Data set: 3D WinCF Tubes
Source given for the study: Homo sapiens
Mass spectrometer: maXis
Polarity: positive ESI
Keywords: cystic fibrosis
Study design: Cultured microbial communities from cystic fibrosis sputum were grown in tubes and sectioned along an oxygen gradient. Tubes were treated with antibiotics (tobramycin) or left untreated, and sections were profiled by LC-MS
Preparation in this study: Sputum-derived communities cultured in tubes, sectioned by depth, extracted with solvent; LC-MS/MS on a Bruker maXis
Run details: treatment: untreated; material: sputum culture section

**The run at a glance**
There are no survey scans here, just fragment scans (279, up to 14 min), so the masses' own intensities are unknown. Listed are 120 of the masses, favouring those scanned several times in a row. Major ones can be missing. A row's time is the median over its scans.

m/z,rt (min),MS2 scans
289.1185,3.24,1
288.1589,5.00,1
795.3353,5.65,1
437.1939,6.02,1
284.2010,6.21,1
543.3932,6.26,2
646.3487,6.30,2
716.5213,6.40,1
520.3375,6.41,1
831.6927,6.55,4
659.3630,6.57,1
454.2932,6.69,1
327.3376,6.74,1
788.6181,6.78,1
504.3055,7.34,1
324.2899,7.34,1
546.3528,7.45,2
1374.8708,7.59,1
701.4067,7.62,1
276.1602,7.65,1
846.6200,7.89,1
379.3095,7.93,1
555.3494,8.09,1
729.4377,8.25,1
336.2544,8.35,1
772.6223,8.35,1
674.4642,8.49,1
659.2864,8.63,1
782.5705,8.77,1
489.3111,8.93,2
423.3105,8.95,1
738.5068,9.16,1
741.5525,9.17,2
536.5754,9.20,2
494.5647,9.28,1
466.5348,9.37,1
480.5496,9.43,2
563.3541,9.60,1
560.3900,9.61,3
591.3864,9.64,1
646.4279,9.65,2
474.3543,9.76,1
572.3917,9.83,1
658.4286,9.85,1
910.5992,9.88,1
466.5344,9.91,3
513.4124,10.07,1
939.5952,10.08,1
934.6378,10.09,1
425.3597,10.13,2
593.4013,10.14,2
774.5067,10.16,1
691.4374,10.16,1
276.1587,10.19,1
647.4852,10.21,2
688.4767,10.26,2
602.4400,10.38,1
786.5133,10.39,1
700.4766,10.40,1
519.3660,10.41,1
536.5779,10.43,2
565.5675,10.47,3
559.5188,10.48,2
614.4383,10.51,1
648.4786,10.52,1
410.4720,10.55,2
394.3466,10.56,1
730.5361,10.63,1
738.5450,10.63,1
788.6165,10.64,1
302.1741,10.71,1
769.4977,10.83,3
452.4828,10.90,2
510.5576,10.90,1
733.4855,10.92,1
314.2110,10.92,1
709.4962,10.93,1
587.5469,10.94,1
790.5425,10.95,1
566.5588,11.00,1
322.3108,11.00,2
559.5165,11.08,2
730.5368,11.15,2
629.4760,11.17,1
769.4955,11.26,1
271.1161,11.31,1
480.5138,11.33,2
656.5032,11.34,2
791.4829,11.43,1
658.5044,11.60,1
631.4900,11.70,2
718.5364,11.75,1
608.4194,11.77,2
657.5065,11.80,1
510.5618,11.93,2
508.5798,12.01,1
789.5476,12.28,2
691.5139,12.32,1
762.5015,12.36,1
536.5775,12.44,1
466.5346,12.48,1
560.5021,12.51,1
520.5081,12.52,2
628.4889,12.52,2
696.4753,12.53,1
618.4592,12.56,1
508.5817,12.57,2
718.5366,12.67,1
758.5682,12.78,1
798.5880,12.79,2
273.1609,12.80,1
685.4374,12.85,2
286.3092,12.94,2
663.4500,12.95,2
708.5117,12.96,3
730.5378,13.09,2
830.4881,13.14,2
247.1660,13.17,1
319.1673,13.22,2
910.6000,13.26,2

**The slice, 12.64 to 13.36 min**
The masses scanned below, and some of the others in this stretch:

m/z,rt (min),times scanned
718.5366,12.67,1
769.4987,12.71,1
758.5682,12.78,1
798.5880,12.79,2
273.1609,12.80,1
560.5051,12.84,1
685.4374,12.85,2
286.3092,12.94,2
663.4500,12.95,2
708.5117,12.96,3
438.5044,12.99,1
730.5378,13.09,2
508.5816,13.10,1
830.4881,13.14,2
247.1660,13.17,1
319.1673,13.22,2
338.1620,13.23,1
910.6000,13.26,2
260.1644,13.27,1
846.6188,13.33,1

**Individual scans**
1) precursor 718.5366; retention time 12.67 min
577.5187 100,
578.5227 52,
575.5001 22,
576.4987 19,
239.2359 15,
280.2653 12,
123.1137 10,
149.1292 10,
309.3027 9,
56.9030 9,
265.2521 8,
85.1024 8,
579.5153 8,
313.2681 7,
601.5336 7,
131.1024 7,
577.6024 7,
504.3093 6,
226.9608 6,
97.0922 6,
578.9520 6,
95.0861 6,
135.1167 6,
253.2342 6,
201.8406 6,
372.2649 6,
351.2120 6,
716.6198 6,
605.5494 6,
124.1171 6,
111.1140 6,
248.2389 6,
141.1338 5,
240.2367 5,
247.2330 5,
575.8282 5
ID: Level 3: PE 34:1 | C39H76NO8P | [M+H]+. Only the total of carbons and double bonds is known.
Peak formulas, by exact mass: m/z 95.0861 C7H11+; m/z 135.1167 C10H15+; m/z 239.2359 C16H31O+; m/z 265.2521 C18H33O+; m/z 504.3093 C25H47NO7P+; m/z 575.5001 C37H67O4+; m/z 576.4987 C36H66NO4+; m/z 577.5187 C37H69O4+; m/z 578.5227 C33H73NO4P+

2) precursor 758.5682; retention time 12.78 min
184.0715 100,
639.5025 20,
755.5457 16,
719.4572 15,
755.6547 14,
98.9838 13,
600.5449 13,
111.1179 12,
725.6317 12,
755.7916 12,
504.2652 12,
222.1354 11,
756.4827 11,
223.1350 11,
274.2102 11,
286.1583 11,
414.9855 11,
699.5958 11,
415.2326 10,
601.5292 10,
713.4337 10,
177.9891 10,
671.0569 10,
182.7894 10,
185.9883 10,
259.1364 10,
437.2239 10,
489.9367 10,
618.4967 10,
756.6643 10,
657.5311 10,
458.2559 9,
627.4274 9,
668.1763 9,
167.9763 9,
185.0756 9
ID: Fragments are those of a phosphatidylcholine. Mass fits PC 34:2, C42H80NO8P, as [M+H]+. Sum composition; the individual chains are not resolved.
Peak formulas, by exact mass: m/z 98.9838 H4O4P+; m/z 177.9891 C4H5NO5P+; m/z 184.0715 C5H15NO4P+; m/z 286.1583 C21H20N+; m/z 600.5449 C36H75NO3P+; m/z 601.5292 C36H74O4P+

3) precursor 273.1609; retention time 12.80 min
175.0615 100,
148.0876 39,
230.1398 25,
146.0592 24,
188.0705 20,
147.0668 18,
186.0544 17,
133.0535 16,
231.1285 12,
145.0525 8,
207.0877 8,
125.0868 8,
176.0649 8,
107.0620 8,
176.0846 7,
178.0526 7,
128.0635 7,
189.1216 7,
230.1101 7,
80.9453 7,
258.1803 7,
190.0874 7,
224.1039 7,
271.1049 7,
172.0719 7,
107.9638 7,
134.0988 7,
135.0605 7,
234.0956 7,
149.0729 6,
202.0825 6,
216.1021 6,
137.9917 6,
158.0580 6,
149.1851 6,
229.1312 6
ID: Tentative formulas, best first: C16H21N2O2+, score 0.24.

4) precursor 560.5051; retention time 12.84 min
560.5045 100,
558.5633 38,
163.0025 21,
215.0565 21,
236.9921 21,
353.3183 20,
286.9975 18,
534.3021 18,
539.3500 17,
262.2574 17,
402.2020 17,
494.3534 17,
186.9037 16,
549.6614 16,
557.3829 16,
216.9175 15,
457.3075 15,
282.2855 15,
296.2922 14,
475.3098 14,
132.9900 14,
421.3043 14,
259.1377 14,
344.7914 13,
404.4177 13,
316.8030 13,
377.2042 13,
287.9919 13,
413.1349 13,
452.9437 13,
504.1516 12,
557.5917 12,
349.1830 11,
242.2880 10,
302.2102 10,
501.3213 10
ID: Best ion formula, uncertain: C34H67NNaO3+. Another ion of the same compound would help confirm this. Some main peaks are unassigned, so the spectrum may be mixed.

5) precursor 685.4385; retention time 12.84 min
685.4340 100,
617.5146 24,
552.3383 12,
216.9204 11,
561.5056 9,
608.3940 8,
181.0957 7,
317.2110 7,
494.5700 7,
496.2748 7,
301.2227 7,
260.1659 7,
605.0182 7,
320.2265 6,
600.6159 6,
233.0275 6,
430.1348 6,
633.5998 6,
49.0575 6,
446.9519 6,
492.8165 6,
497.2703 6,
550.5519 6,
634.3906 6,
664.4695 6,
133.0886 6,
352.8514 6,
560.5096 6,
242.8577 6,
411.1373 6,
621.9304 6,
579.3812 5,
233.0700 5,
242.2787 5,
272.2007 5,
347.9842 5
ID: The ion is C42H63NaO4P+. Another ion of the same compound would help confirm this.

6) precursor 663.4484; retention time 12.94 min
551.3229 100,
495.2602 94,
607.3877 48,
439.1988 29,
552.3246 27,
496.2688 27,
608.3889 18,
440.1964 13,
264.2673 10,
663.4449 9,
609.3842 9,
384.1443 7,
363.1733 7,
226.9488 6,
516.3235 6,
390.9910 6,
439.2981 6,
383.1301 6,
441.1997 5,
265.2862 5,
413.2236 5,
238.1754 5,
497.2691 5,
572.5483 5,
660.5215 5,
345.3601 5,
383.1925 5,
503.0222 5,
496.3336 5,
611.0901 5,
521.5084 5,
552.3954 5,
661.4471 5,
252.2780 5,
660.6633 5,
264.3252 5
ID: The ion is C42H64O4P+. Confidence 0.95. Likely class: Organic phosphoric acids and derivatives.
Peak formulas, by exact mass: m/z 265.2862 C19H37+; m/z 413.2236 C25H34O3P+; m/z 439.1988 C26H32O4P+; m/z 495.2602 C30H40O4P+; m/z 551.3229 C34H48O4P+; m/z 607.3877 C38H56O4P+; m/z 663.4449 precursor

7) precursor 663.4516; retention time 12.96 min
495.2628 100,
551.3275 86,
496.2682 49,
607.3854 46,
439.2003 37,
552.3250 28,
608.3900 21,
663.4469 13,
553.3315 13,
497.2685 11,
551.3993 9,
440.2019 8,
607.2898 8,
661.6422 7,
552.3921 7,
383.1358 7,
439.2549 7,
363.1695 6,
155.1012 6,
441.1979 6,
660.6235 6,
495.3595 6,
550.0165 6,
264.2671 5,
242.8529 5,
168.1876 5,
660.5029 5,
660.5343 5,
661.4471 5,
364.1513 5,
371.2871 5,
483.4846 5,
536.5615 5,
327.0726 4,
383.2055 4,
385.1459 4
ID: Tentative: Tris(2,4-di-tert-butylphenyl)phosphate (C42H63O4P, [M+H]+), c1c(C(C)(C)C)ccc(OP(=O)(Oc2ccc(C(C)(C)C)cc2C(C)(C)C)Oc2ccc(C(C)(C)C)cc2C(C)(C)C)c1C(C)(C)C, or a close isomer. Compound class: Organic acids and derivatives > Organic phosphoric acids and derivatives.
Peak formulas, by exact mass: m/z 439.2003 C26H32O4P+; m/z 495.2628 C30H40O4P+; m/z 551.3275 C34H48O4P+; m/z 663.4469 precursor

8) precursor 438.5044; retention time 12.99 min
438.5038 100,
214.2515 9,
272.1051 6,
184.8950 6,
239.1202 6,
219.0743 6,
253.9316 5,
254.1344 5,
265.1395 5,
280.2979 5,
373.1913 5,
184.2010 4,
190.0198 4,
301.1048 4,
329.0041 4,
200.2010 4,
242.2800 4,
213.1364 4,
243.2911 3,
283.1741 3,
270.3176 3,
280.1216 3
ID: Best ion formula, uncertain: C30H64N+. This scan alone may not settle the call.

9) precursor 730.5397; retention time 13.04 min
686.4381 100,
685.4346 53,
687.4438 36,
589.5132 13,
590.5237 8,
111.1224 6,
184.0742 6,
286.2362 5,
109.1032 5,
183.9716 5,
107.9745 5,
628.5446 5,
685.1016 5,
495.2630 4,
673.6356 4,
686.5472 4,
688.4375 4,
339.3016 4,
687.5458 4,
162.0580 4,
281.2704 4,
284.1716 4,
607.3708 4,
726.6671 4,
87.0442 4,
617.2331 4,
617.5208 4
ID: Best ion formula, uncertain: C40H77NO8P+. Some main peaks are unassigned, so the spectrum may be mixed.

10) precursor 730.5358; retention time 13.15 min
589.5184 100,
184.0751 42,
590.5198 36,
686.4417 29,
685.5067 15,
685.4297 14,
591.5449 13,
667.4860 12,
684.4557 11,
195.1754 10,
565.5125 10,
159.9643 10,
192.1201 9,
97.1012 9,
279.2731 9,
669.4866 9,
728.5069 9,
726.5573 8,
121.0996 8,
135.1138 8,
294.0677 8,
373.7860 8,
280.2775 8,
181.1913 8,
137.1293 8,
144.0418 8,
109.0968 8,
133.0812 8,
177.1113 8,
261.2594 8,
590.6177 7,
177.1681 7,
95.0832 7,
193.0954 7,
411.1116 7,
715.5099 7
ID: The ion is C40H77NO8P+. Confidence 0.90. Likely class: Glycerophospholipids.
Peak formulas, by exact mass: m/z 97.1012 C7H13+; m/z 121.0996 C9H13+; m/z 144.0418 C2H11NO4P+; m/z 184.0751 C12H10NO+; m/z 589.5184 C38H69O4+; m/z 669.4866 C38H70O7P+

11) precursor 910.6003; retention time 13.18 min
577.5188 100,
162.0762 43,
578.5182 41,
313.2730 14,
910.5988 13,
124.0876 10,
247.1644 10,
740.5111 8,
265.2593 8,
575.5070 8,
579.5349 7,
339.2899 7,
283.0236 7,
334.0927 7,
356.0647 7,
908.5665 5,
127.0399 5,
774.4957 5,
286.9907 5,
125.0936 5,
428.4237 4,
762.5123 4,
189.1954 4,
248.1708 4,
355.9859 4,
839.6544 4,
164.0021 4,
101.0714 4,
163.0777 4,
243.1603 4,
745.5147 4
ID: Best ion formula, uncertain: C46H89NO14P+. Confidence 0.57.
Candidates for C46H88NO14P [M+H]+, with the chance of each: 0.20 CCCCCCC=CCCCCCCCCCC(=O)OCC(COP(=O)(O)OCC(CO)OC1OC(CO)C(O)C(O)C1N)OC(=O)CCCCCCCCCCCCCCC; 0.80 none of these
Peak formulas, by exact mass: m/z 127.0399 C6H7O3+; m/z 162.0762 C6H12NO4+; m/z 313.2730 C19H37O3+; m/z 334.0927 C16H16NO7+; m/z 339.2899 C21H39O3+; m/z 428.4237 C30H54N+; m/z 577.5188 C37H69O4+; m/z 579.5349 C37H71O4+; m/z 910.5988 precursor

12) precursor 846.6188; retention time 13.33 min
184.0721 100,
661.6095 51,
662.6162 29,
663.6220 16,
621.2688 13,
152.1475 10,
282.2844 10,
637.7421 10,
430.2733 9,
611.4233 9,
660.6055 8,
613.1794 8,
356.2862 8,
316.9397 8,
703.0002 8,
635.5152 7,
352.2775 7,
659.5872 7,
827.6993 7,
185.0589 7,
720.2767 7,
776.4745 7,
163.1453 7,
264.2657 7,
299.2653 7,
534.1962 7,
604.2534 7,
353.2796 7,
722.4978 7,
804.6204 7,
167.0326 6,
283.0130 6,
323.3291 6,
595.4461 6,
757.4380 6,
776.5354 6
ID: Level 3: PS 40:1 | C46H88NO10P | [M+H]+.
Peak formulas, by exact mass: m/z 167.0326 C8H7O4+; m/z 185.0589 C12H9O2+; m/z 264.2657 C18H34N+; m/z 323.3291 C22H43O+; m/z 595.4461 C35H64O5P+; m/z 611.4233 C31H64O9P+; m/z 635.5152 C39H72O4P+; m/z 660.6055 C39H83NO4P+; m/z 661.6095 C43H81O4+; m/z 662.6162 C39H85NO4P+; m/z 722.4978 C37H73NO10P+; m/z 776.5354 C41H79NO10P+

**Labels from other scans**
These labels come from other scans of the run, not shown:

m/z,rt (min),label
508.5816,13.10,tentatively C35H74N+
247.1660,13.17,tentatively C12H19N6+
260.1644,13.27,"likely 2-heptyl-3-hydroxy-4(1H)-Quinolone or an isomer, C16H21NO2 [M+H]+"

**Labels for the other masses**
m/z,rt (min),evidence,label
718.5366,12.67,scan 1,"PE 34:1, C39H76NO8P [M+H]+"
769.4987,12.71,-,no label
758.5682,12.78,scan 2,"PC 34:2, C42H80NO8P [M+H]+"
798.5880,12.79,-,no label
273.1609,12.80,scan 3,no label
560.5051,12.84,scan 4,tentatively C34H67NNaO3+ (the spectrum may be mixed)
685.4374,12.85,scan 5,probably C42H63NaO4P+
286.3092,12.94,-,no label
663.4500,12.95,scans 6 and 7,"tentatively Tris(2,4-di-tert-butylphenyl)phosphate or an isomer, C42H63O4P [M+H]+, usually a lab contaminant"
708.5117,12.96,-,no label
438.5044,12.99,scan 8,tentatively C30H64N+
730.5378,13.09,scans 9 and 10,tentatively C40H77NO8P+ (the spectrum may be mixed)
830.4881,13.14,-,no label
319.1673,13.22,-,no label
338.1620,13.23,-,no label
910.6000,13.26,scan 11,tentatively C46H89NO14P+
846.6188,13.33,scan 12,"PS 40:1, C46H88NO10P [M+H]+"